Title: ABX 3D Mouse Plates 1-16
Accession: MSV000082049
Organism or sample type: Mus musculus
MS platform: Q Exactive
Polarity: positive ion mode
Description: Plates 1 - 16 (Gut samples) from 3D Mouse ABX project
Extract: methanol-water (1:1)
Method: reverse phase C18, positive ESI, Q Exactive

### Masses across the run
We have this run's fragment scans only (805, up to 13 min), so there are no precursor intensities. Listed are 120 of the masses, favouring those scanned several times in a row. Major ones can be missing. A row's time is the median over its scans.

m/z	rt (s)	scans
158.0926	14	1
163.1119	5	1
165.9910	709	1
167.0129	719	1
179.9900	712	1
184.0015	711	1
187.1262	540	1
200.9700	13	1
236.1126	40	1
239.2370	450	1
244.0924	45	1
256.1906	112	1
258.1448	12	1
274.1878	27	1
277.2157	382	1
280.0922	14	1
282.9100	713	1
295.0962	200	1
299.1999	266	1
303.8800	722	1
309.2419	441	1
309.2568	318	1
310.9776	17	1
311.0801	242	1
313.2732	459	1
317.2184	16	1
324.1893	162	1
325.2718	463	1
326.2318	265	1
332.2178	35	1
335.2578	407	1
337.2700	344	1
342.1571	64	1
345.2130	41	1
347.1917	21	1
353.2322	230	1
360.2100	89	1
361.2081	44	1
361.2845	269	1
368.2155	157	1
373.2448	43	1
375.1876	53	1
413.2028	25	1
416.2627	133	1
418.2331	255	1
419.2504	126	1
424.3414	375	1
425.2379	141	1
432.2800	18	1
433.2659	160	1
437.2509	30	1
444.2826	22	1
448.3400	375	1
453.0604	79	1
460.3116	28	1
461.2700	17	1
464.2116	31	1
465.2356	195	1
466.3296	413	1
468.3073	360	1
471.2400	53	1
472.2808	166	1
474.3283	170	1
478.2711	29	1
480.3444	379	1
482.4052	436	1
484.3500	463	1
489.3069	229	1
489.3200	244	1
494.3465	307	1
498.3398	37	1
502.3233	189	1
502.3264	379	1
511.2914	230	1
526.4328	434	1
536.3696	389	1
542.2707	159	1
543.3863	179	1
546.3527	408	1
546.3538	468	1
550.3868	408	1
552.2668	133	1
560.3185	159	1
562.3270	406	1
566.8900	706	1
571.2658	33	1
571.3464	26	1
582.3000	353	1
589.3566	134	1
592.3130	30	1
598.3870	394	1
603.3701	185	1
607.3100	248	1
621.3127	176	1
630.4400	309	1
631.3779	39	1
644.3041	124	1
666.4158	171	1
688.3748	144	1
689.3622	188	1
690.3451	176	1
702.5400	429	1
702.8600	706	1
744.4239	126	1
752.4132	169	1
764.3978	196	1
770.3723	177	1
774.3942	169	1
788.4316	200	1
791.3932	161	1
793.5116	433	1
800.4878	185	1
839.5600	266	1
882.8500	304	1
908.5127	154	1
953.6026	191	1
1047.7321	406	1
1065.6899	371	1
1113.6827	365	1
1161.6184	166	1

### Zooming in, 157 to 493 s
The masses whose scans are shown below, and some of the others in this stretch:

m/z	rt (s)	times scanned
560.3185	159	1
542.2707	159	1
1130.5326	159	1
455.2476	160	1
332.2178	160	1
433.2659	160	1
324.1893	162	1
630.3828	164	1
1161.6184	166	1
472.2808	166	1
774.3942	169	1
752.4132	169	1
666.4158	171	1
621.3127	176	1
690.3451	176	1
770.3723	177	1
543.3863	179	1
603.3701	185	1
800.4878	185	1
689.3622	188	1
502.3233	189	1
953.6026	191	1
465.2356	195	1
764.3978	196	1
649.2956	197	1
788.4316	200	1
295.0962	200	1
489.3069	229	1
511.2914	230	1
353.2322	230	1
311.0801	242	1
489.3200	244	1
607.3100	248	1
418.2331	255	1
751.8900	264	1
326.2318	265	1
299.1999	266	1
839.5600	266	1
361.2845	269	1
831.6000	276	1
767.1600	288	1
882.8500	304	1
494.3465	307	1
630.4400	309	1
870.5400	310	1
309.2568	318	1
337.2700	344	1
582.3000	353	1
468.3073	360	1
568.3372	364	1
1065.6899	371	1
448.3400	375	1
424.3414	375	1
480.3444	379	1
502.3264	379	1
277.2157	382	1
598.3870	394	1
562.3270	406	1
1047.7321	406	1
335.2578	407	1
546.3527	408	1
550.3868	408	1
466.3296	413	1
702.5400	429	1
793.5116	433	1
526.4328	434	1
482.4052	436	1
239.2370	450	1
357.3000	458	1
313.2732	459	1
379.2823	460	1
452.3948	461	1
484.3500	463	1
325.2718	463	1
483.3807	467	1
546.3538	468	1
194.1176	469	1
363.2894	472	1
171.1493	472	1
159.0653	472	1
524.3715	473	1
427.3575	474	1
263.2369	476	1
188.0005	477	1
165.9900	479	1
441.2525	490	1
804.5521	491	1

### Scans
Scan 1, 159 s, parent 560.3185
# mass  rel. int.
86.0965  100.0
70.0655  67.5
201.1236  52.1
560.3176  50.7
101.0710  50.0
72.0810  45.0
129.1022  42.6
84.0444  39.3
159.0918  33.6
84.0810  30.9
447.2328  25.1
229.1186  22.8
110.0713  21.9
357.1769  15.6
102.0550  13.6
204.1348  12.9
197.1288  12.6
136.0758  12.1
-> Ion formula probably C25H43N7NaO6+. Another ion of the same compound would help confirm this.
Peaks: m/z 70.0655 C4H8N+; m/z 72.0810 C4H10N+; m/z 84.0444 C4H6NO+; m/z 84.0810 C5H10N+; m/z 86.0965 C5H12N+; m/z 101.0710 C4H9N2O+; m/z 102.0550 C4H8NO2+; m/z 110.0713 C5H8N3+; m/z 129.1022 C6H13N2O+; m/z 136.0758 C8H10NO+; m/z 159.0918 C10H11N2+; m/z 197.1288 C10H17N2O2+; m/z 201.1236 C9H17N2O3+; m/z 204.1348 C8H18N3O3+; m/z 229.1186 C10H17N2O4+; m/z 357.1769 C15H25N4O6+; m/z 447.2328 C19H32N6NaO5+; m/z 560.3176 C25H43N7NaO6+ (precursor)

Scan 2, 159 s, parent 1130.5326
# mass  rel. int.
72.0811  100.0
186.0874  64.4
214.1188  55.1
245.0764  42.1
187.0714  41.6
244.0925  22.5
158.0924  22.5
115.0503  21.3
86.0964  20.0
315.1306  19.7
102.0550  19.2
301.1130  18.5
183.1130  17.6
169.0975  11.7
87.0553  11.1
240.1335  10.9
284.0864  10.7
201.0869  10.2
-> Low-mass fragments fit 169.0975 C8H13N2O2+, 158.0924 C6H12N3O2+, 115.0503 C4H7N2O2+, 102.0550 C4H8NO2+, 87.0553 C3H7N2O+, 86.0964 C5H12N+, 72.0811 C4H10N+. Possible markers: 86.0964 (leucine or isoleucine immonium).

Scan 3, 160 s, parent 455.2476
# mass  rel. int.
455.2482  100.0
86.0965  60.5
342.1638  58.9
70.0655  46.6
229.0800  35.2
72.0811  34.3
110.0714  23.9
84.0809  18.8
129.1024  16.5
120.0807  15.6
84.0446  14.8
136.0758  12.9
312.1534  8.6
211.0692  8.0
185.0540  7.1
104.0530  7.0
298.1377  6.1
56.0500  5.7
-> Ion C19H36N4NaO7+, likely [M+Na]+ of C19H36N4O7; structure open. Another ion of the same compound would help confirm this.
Peaks: m/z 56.0500 C3H6N+; m/z 70.0655 C4H8N+; m/z 72.0811 C4H10N+; m/z 84.0446 C4H6NO+; m/z 84.0809 C5H10N+; m/z 86.0965 C5H12N+; m/z 110.0714 C5H8N3+; m/z 120.0807 C8H10N+; m/z 129.1024 C6H13N2O+; m/z 136.0758 C8H10NO+; m/z 185.0540 C5H10N2NaO4+; m/z 211.0692 C7H12N2NaO4+; m/z 229.0800 C7H14N2NaO5+; m/z 298.1377 C11H21N3NaO5+; m/z 312.1534 C12H23N3NaO5+; m/z 342.1638 C13H25N3NaO6+; m/z 455.2482 C19H36N4NaO7+ (precursor)

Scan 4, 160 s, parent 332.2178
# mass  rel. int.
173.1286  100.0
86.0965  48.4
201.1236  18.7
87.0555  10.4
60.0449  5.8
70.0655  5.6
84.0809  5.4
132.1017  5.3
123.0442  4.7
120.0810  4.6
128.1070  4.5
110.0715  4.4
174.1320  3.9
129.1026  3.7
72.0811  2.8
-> Ion C15H30N3O5+, likely [M+H]+ of C15H29N3O5; structure open.
Peaks: m/z 60.0449 C2H6NO+; m/z 70.0655 C4H8N+; m/z 84.0809 C5H10N+; m/z 86.0965 C5H12N+; m/z 87.0555 C3H7N2O+; m/z 110.0715 C5H8N3+; m/z 120.0810 C8H10N+; m/z 123.0442 C7H7O2+; m/z 128.1070 C7H14NO+; m/z 132.1017 C6H14NO2+; m/z 173.1286 C8H17N2O2+; m/z 201.1236 C9H17N2O3+
Chance of each structure for C15H29N3O5 [M+H]+: Ser-Ile-Ile, CCC(C)C(NC(=O)C(NC(=O)C(N)CO)C(C)CC)C(=O)O (0.16); Ser-Ile-Leu, CCC(C)C(NC(=O)C(N)CO)C(=O)NC(CC(C)C)C(=O)O (0.10); Ser-Leu-Leu, CC(C)CC(NC(=O)C(CC(C)C)NC(=O)C(N)CO)C(=O)O (0.04); Ser-Leu-Ile, CCC(C)C(NC(=O)C(CC(C)C)NC(=O)C(N)CO)C(=O)O (0.04); other (0.66)

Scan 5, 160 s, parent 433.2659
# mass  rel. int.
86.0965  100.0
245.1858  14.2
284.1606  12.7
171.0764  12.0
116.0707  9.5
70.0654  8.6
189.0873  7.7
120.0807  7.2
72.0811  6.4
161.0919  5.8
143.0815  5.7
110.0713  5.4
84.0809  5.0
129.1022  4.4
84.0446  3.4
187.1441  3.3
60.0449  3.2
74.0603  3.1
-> Elutes with scan 3, and together they fit one molecule, C19H36N4O7, as [M+Na]+ there and [M+H]+ here. That would make the ion C19H37N4O7+.
Peaks: m/z 70.0654 C4H8N+; m/z 72.0811 C4H10N+; m/z 84.0809 C5H10N+; m/z 86.0965 C5H12N+; m/z 110.0713 C5H8N3+; m/z 116.0707 C5H10NO2+; m/z 120.0807 C8H10N+; m/z 129.1022 C6H13N2O+; m/z 143.0815 C6H11N2O2+; m/z 161.0919 C6H13N2O3+; m/z 171.0764 C7H11N2O3+; m/z 189.0873 C7H13N2O4+; m/z 245.1858 C12H25N2O3+; m/z 284.1606 C13H22N3O4+

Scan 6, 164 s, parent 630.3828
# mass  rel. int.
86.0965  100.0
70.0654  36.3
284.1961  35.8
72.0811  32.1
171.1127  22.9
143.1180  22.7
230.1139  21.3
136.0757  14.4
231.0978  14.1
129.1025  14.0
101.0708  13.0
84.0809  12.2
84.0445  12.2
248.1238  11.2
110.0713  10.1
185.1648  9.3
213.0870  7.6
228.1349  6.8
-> Ion formula C28H52N7O9+; adduct and structure open.
Peaks: m/z 70.0654 C4H8N+; m/z 72.0811 C4H10N+; m/z 84.0445 C4H6NO+; m/z 84.0809 C5H10N+; m/z 86.0965 C5H12N+; m/z 101.0708 C4H9N2O+; m/z 110.0713 C5H8N3+; m/z 129.1025 C6H13N2O+; m/z 136.0757 C8H10NO+; m/z 143.1180 C7H15N2O+; m/z 171.1127 C8H15N2O2+; m/z 185.1648 C10H21N2O+; m/z 213.0870 C9H13N2O4+; m/z 228.1349 C10H18N3O3+; m/z 230.1139 C9H16N3O4+; m/z 231.0978 C9H15N2O5+; m/z 248.1238 C9H18N3O5+

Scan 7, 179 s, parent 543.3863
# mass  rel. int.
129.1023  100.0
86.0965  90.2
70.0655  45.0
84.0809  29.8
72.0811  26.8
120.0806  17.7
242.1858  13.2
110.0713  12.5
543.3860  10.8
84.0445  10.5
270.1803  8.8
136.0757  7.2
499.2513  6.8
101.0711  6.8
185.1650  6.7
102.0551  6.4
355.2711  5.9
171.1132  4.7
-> Ion C26H51N6O6+, likely [M+H]+ of C26H50N6O6; structure open.
Peaks: m/z 70.0655 C4H8N+; m/z 72.0811 C4H10N+; m/z 84.0445 C4H6NO+; m/z 84.0809 C5H10N+; m/z 86.0965 C5H12N+; m/z 101.0711 C4H9N2O+; m/z 102.0551 C4H8NO2+; m/z 110.0713 C5H8N3+; m/z 120.0806 C8H10N+; m/z 129.1023 C6H13N2O+; m/z 136.0757 C8H10NO+; m/z 171.1132 C8H15N2O2+; m/z 185.1650 C10H21N2O+; m/z 242.1858 C12H24N3O2+; m/z 355.2711 C18H35N4O3+; m/z 543.3860 C26H51N6O6+ (precursor)

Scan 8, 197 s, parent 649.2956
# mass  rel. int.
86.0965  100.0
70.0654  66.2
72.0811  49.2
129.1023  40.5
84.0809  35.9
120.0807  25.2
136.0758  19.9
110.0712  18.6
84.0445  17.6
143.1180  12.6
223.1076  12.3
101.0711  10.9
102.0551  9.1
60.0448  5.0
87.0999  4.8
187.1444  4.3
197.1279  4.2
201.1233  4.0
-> Tentative formulas, best first: C32H45N2O12+, score 0.11. Low-mass fragments fit 143.1180 C7H15N2O+, 136.0758 C8H10NO+, 129.1023 C6H13N2O+, 120.0807 C8H10N+, 110.0712 C5H8N3+, 102.0551 C4H8NO2+, 101.0711 C4H9N2O+, 86.0965 C5H12N+, 84.0809 C5H10N+, 84.0445 C4H6NO+, 72.0811 C4H10N+, 70.0654 C4H8N+, 60.0448 C2H6NO+. Possible markers: 136.0758 (tyrosine immonium), 120.0807 (phenylalanine immonium), 110.0712 (histidine immonium).

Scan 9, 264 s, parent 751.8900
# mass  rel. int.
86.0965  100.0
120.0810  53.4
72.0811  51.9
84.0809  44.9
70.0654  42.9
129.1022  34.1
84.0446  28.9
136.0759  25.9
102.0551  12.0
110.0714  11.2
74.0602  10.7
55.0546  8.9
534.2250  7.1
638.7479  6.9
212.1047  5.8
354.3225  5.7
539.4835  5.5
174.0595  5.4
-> Low-mass fragments fit 136.0759 C8H10NO+, 129.1022 C6H13N2O+, 120.0810 C8H10N+, 110.0714 C5H8N3+, 102.0551 C4H8NO2+, 86.0965 C5H12N+, 84.0809 C5H10N+, 84.0446 C4H6NO+, 74.0602 C3H8NO+, 72.0811 C4H10N+, 70.0654 C4H8N+, 55.0546 C4H7+. Possible markers: 136.0759 (tyrosine immonium), 120.0810 (phenylalanine immonium), 86.0965 (leucine or isoleucine immonium).

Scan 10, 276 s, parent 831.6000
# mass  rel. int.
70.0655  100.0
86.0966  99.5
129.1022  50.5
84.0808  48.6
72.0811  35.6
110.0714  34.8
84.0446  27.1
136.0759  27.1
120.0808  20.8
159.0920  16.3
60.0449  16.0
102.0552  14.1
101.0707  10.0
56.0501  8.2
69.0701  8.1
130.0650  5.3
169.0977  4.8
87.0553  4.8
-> Low-mass fragments fit 159.0920 C10H11N2+, 136.0759 C8H10NO+, 130.0650 C9H8N+, 129.1022 C6H13N2O+, 120.0808 C8H10N+, 110.0714 C5H8N3+, 102.0552 C4H8NO2+, 101.0707 C4H9N2O+, 86.0966 C5H12N+, 84.0808 C5H10N+, 84.0446 C4H6NO+, 72.0811 C4H10N+, 70.0655 C4H8N+, 69.0701 C5H9+, 60.0449 C2H6NO+, 56.0501 C3H6N+. Possible markers: 159.0920 (tryptophan immonium), 136.0759 (tyrosine immonium), 120.0808 (phenylalanine immonium).

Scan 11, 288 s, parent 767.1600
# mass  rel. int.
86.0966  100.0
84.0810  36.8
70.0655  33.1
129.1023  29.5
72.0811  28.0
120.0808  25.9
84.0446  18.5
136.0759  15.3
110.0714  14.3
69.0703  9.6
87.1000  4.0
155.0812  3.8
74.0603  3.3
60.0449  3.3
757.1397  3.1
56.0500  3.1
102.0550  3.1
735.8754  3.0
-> Low-mass fragments fit 136.0759 C8H10NO+, 129.1023 C6H13N2O+, 120.0808 C8H10N+, 110.0714 C5H8N3+, 86.0966 C5H12N+, 84.0810 C5H10N+, 84.0446 C4H6NO+, 72.0811 C4H10N+, 70.0655 C4H8N+, 69.0703 C5H9+. Possible markers: 136.0759 (tyrosine immonium), 120.0808 (phenylalanine immonium), 86.0966 (leucine or isoleucine immonium).

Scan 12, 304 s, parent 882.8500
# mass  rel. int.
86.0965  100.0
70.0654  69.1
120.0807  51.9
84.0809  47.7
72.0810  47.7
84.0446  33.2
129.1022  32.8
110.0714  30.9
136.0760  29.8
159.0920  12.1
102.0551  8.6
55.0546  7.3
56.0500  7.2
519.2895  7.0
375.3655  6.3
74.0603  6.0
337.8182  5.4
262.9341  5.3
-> Low-mass fragments fit 159.0920 C10H11N2+, 136.0760 C8H10NO+, 129.1022 C6H13N2O+, 120.0807 C8H10N+, 110.0714 C5H8N3+, 102.0551 C4H8NO2+, 86.0965 C5H12N+, 84.0809 C5H10N+, 84.0446 C4H6NO+, 74.0603 C3H8NO+, 72.0810 C4H10N+, 70.0654 C4H8N+, 56.0500 C3H6N+, 55.0546 C4H7+. Possible markers: 136.0760 (tyrosine immonium), 120.0807 (phenylalanine immonium), 110.0714 (histidine immonium).

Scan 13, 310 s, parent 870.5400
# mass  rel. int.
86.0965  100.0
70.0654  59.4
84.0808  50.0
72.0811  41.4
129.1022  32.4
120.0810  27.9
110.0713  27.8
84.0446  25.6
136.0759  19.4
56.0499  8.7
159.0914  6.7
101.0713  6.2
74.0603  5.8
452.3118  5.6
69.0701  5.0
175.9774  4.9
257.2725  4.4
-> Low-mass fragments fit 159.0914 C10H11N2+, 136.0759 C8H10NO+, 129.1022 C6H13N2O+, 120.0810 C8H10N+, 110.0713 C5H8N3+, 101.0713 C4H9N2O+, 86.0965 C5H12N+, 84.0808 C5H10N+, 84.0446 C4H6NO+, 74.0603 C3H8NO+, 72.0811 C4H10N+, 70.0654 C4H8N+, 56.0499 C3H6N+. Possible markers: 136.0759 (tyrosine immonium), 120.0810 (phenylalanine immonium), 110.0713 (histidine immonium).

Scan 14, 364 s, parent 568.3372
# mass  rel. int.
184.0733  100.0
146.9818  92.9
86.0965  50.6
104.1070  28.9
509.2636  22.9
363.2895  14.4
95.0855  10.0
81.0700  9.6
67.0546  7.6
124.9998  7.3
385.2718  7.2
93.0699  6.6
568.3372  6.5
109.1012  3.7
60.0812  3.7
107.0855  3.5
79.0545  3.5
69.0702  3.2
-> Ion formula C28H52NNaO7P+; adduct and structure open. Likely class: Glycerophospholipids.
Peaks: m/z 67.0546 C5H7+; m/z 81.0700 C6H9+; m/z 86.0965 C5H12N+; m/z 93.0699 C7H9+; m/z 95.0855 C7H11+; m/z 104.1070 C5H14NO+; m/z 146.9818 C2H5NaO4P+; m/z 363.2895 C23H39O3+; m/z 509.2636 C25H43NaO7P+ (loss of C3H9N); m/z 568.3372 C28H52NNaO7P+ (precursor)

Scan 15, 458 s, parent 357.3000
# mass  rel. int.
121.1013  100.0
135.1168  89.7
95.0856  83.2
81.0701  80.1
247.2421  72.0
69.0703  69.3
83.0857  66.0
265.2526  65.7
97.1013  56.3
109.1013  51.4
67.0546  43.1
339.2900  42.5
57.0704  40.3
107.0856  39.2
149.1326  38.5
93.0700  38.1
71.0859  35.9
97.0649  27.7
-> A weak lead: MG 18:1, C21H40O4, [M+H]+.
Peaks: m/z 57.0704 C4H9+; m/z 67.0546 C5H7+; m/z 69.0703 C5H9+; m/z 71.0859 C5H11+; m/z 81.0701 C6H9+; m/z 83.0857 C6H11+; m/z 93.0700 C7H9+; m/z 95.0856 C7H11+; m/z 97.0649 C6H9O+; m/z 97.1013 C7H13+; m/z 107.0856 C8H11+; m/z 109.1013 C8H13+; m/z 121.1013 C9H13+; m/z 135.1168 C10H15+; m/z 149.1326 C11H17+; m/z 247.2421 C18H31+; m/z 265.2526 C18H33O+ (loss of C3H8O3); m/z 339.2900 C21H39O3+ (loss of H2O)

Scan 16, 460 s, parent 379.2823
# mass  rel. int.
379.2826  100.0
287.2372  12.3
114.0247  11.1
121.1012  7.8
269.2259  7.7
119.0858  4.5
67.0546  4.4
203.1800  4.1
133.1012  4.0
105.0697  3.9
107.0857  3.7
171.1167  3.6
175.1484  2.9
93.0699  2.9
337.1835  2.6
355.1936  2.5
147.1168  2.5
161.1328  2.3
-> Comes out with scan 15, and together they fit one molecule, C21H40O4, as [M+H]+ there and [M+Na]+ here. Without that clue: Ion C23H39O4+, likely [M+H]+ of C23H38O4; structure open. This scan alone may not settle the call.
Peaks: m/z 67.0546 C5H7+; m/z 93.0699 C7H9+; m/z 105.0697 C8H9+; m/z 107.0857 C8H11+; m/z 119.0858 C9H11+; m/z 121.1012 C9H13+; m/z 133.1012 C10H13+; m/z 147.1168 C11H15+; m/z 161.1328 C12H17+; m/z 171.1167 C13H15+; m/z 175.1484 C13H19+; m/z 203.1800 C15H23+; m/z 269.2259 C20H29+; m/z 287.2372 C20H31O+ (loss of C3H8O3); m/z 379.2826 C23H39O4+ (precursor)

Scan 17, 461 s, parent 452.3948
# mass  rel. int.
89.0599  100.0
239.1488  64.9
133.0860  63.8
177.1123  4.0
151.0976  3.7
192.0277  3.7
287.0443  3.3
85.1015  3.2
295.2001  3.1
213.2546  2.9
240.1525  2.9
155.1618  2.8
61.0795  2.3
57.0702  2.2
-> Likely CCCCCCCCCCCCCCOCCOCCOCCOCCOCCO or a close isomer (C24H50O6, [M+NH4]+).
Peaks: m/z 239.1488 C10H23O6+

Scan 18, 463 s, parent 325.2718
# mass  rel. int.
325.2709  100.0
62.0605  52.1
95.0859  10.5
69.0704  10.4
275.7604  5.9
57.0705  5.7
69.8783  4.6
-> Low-mass fragments fit 95.0859 C7H11+, 69.0704 C5H9+, 62.0605 C2H8NO+, 57.0705 C4H9+.

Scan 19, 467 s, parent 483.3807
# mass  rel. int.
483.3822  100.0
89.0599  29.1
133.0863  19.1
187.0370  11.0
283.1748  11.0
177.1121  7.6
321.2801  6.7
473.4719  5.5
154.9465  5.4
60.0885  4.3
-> Ion formula probably C30H52NaO3+. This scan alone may not settle the call.
Peaks: m/z 187.0370 C9H8NaO3+; m/z 321.2801 C21H37O2+; m/z 483.3822 C30H52NaO3+ (precursor)
Chance of each structure for C30H52O3 [M+Na]+: Protopanaxadiol, CC(C)=CCCC(C)(O)C1CCC2(C)C1C(O)CC1C3(C)CCC(O)C(C)(C)C3CCC12C (0.11); other (0.89)

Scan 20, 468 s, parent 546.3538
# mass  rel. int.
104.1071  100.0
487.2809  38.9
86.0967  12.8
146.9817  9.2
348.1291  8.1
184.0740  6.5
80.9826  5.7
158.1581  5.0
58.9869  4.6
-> A weak lead: LPC 18:0, C26H54NO7P, [M+Na]+.
Peaks: m/z 86.0967 C5H12N+; m/z 104.1071 C5H14NO+; m/z 146.9817 C2H5NaO4P+; m/z 487.2809 C23H45NaO7P+ (loss of C3H9N)

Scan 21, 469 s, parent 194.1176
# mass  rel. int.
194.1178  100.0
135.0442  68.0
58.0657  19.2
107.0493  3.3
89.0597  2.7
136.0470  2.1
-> Tentatively (4-carboxyphenyl)methyl-trimethylazanium, C[N+](C)(C)Cc1ccc(C(=O)O)cc1 (C11H16NO2, [M]+).
Peaks: m/z 58.0657 C3H8N+; m/z 107.0493 C7H7O+ (loss of C4H9NO); m/z 135.0442 C8H7O2+ (loss of C3H9N); m/z 194.1178 C11H16NO2+ (precursor)
Chance of each structure for C11H16NO2 [M]+: (4-carboxyphenyl)methyl-trimethylazanium, C[N+](C)(C)Cc1ccc(C(=O)O)cc1 (0.58); (3-carboxyphenyl)methyl-trimethylazanium, C[N+](C)(C)Cc1cccc(C(=O)O)c1 (0.06); other (0.36)

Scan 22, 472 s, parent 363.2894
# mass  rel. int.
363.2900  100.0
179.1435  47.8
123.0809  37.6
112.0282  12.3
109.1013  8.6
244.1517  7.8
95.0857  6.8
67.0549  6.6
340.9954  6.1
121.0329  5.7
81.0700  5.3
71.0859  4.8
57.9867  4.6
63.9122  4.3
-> Ion formula probably C23H39O3+. This scan alone may not settle the call.
Peaks: m/z 67.0549 C5H7+; m/z 71.0859 C5H11+; m/z 81.0700 C6H9+; m/z 95.0857 C7H11+; m/z 109.1013 C8H13+; m/z 123.0809 C8H11O+; m/z 179.1435 C12H19O+; m/z 363.2900 C23H39O3+ (precursor)

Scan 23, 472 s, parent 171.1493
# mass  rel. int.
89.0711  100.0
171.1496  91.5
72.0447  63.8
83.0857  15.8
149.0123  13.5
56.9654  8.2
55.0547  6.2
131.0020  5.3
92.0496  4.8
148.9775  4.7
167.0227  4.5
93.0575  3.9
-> Ion C9H19N2O+, likely [M+H]+ of C9H18N2O; structure open.
Peaks: m/z 55.0547 C4H7+; m/z 72.0447 C3H6NO+ (loss of C6H13N); m/z 83.0857 C6H11+ (loss of C3H8N2O); m/z 89.0711 C3H9N2O+ (loss of C6H10); m/z 92.0496 C6H6N+; m/z 171.1496 C9H19N2O+ (precursor)
Chance of each structure for C9H18N2O [M+H]+: 3-Cyclohexyl-1,1-dimethylurea, CN(C)C(=O)NC1CCCCC1 (0.27); other (0.73)

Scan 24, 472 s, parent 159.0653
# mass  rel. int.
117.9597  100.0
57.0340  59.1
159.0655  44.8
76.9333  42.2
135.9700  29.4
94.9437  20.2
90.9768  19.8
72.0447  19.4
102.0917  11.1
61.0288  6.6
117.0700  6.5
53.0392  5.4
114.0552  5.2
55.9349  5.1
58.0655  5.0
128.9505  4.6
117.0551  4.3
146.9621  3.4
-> Ion formula probably C7H11O4+.

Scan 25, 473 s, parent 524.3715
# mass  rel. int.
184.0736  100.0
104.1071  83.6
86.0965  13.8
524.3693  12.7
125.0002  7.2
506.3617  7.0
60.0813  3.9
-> Comes out with scan 20, and the two masses fit one molecule, C26H54NO7P, as [M+Na]+ there and [M+H]+ here. Fragments are those of a lysophosphatidylcholine. Mass fits LPC 18:0, C26H54NO7P, as [M+H]+.
Peaks: m/z 86.0965 C5H12N+; m/z 104.1071 C5H14NO+; m/z 125.0002 C2H6O4P+; m/z 184.0736 C5H15NO4P+; m/z 506.3617 C26H53NO6P+ (loss of H2O); m/z 524.3693 C26H55NO7P+ (precursor)

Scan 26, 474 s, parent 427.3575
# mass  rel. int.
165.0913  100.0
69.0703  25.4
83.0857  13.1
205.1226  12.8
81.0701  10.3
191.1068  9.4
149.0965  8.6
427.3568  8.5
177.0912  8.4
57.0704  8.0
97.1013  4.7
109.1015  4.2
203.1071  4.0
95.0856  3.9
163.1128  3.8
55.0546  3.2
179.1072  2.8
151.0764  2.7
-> Ion C29H47O2+, likely [M+H]+ of C29H46O2; structure open.
Peaks: m/z 57.0704 C4H9+; m/z 69.0703 C5H9+; m/z 81.0701 C6H9+; m/z 83.0857 C6H11+; m/z 97.1013 C7H13+; m/z 109.1015 C8H13+; m/z 149.0965 C10H13O+; m/z 165.0913 C10H13O2+; m/z 177.0912 C11H13O2+; m/z 191.1068 C12H15O2+; m/z 203.1071 C13H15O2+; m/z 205.1226 C13H17O2+; m/z 427.3568 C29H47O2+ (precursor)
Chance of each structure for C29H46O2 [M+H]+: CC(C)=CCCC(C)=CCCC(C)CCCC1(C)CCc2c(C)c(O)c(C)c(C)c2O1 (0.49); other (0.51)

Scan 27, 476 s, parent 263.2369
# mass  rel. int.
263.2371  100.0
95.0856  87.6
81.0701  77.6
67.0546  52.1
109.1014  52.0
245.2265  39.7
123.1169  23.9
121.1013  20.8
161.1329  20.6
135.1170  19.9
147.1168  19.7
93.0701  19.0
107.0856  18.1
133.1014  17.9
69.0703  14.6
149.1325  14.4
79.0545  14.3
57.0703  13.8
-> Ion formula C18H31O+; adduct and structure open.
Peaks: m/z 57.0703 C4H9+; m/z 67.0546 C5H7+; m/z 69.0703 C5H9+; m/z 79.0545 C6H7+; m/z 81.0701 C6H9+; m/z 93.0701 C7H9+; m/z 95.0856 C7H11+; m/z 107.0856 C8H11+; m/z 109.1014 C8H13+; m/z 121.1013 C9H13+; m/z 123.1169 C9H15+; m/z 133.1014 C10H13+; m/z 135.1170 C10H15+; m/z 147.1168 C11H15+; m/z 149.1325 C11H17+; m/z 161.1329 C12H17+; m/z 245.2265 C18H29+ (loss of H2O); m/z 263.2371 C18H31O+ (precursor)

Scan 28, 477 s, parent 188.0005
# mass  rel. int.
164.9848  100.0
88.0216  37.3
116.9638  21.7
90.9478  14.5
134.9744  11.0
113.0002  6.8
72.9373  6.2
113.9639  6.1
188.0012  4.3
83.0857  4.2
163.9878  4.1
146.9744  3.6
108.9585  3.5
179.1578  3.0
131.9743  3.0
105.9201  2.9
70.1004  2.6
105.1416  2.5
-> Likely inorganic or metal-containing ion.

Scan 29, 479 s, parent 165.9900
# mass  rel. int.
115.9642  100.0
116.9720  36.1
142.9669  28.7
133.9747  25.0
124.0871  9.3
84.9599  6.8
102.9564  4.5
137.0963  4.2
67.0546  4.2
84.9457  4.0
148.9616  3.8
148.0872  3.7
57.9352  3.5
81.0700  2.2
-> Likely inorganic or metal-containing ion.

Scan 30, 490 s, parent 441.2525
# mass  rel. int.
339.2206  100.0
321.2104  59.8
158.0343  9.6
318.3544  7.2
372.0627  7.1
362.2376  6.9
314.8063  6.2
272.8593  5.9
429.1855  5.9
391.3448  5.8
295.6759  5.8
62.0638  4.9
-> Tentative formulas, best first: C20H43O6P2+, score 0.25.

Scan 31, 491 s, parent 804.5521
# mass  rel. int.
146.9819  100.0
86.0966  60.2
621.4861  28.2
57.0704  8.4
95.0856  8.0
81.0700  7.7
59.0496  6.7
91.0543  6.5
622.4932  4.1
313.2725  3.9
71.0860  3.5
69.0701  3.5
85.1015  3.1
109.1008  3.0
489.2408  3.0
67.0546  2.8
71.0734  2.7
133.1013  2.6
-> A weak lead: PC 36:4, C44H80NO8P, [M+Na]+.
Peaks: m/z 57.0704 C4H9+; m/z 59.0496 C3H7O+; m/z 81.0700 C6H9+; m/z 86.0966 C5H12N+; m/z 91.0543 C7H7+; m/z 95.0856 C7H11+; m/z 146.9819 C2H5NaO4P+; m/z 622.4932 C35H70NNaO4P+

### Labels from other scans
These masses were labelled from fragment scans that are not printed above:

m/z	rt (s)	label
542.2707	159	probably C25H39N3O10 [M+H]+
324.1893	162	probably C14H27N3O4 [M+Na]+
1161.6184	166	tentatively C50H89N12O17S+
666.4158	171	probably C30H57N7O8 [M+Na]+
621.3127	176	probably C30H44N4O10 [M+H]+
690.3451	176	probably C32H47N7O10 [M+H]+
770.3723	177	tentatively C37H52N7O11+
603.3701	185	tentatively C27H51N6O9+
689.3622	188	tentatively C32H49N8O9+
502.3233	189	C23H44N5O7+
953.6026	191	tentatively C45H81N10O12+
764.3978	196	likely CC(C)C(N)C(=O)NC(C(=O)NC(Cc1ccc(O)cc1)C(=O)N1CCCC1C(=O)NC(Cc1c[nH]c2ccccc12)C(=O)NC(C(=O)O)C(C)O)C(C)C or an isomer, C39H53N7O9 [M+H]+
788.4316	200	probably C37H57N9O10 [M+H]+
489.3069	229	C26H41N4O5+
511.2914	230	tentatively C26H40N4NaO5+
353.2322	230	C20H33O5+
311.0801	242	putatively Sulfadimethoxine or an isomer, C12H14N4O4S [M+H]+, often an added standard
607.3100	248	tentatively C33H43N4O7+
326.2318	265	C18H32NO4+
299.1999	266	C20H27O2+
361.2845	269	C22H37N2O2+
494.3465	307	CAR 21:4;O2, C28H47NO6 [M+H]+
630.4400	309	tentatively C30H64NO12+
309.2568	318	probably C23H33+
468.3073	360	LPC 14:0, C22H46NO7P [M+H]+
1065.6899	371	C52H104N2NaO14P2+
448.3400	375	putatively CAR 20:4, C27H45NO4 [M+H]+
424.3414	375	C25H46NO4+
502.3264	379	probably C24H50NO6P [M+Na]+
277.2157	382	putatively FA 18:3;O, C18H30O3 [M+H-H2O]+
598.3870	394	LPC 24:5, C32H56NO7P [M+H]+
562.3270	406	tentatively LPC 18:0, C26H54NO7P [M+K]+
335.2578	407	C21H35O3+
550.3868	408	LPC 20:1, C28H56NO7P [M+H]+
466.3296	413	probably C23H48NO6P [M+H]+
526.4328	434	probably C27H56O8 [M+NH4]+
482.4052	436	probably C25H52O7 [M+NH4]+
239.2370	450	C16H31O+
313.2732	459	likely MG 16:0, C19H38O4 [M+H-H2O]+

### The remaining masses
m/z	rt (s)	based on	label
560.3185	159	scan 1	tentatively C25H43N7NaO6+
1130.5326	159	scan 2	not assigned
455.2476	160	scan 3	probably C19H36N4O7 [M+Na]+
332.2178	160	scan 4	probably C15H29N3O5 [M+H]+
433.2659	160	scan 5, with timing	probably [M+H]+ of the molecule that gives 455.2476 (C19H36N4O7)
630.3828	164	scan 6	C28H52N7O9+
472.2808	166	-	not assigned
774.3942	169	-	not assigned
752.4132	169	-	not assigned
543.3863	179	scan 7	probably C26H50N6O6 [M+H]+
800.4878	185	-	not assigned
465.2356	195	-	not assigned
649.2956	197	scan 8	not assigned
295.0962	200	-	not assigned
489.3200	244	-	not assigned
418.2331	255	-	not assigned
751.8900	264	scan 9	not assigned
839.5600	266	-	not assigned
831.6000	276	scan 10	not assigned
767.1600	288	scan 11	not assigned
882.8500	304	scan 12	not assigned
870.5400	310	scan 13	not assigned
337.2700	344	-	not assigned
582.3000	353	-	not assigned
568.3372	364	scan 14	C28H52NNaO7P+
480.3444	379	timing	probably [M+H]+ of the molecule that gives 502.3264 (C24H50NO6P)
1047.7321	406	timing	probably [2M+H]+ of the molecule that gives 562.3270 (tentatively LPC 18:0)
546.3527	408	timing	probably [M+Na]+ of the molecule that gives 562.3270 (tentatively LPC 18:0)
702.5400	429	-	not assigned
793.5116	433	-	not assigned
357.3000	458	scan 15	tentatively MG 18:1, C21H40O4 [M+H]+
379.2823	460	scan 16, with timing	probably C23H38O4 [M+H]+, though it may just be [M+Na]+ of the molecule that gives 357.3000 (tentatively MG 18:1)
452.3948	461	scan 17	likely CCCCCCCCCCCCCCOCCOCCOCCOCCOCCO or an isomer, C24H50O6 [M+NH4]+, usually a lab contaminant
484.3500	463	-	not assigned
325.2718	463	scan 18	not assigned
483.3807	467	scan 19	tentatively C30H52NaO3+
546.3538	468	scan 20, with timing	probably [M+Na]+ of the molecule that gives 524.3715 (LPC 18:0)
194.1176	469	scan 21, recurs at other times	tentatively (4-carboxyphenyl)methyl-trimethylazanium, C11H16NO2 [M]+, usually a lab contaminant (perhaps background, or a peak's tail)
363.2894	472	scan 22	tentatively C23H39O3+
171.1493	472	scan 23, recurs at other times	probably C9H18N2O [M+H]+ (perhaps background, or a peak's tail)
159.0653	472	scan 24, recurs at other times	tentatively C7H11O4+ (perhaps background, or a peak's tail)
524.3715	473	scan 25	LPC 18:0, C26H54NO7P [M+H]+
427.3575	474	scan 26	probably C29H46O2 [M+H]+
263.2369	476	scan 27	C18H31O+
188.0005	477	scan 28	probably an inorganic or metal-containing ion
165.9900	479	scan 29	probably an inorganic or metal-containing ion
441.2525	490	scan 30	not assigned
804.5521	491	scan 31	tentatively PC 36:4, C44H80NO8P [M+Na]+

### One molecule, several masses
- At 160 s, 2 masses probably come from one molecule, C19H36N4O7: 455.2476 [M+Na]+ and 433.2659 [M+H]+.
- At 379 s, 2 masses probably come from one molecule, C24H50NO6P: 502.3264 [M+Na]+ and 480.3444 [M+H]+.
- At 406 s, 3 masses probably come from one molecule, tentatively LPC 18:0 (C26H54NO7P): 562.3270 [M+K]+, 546.3527 [M+Na]+ and 1047.7321 [2M+H]+.
- At 473 s, 2 masses probably come from one molecule, LPC 18:0 (C26H54NO7P): 524.3715 [M+H]+ and 546.3538 [M+Na]+.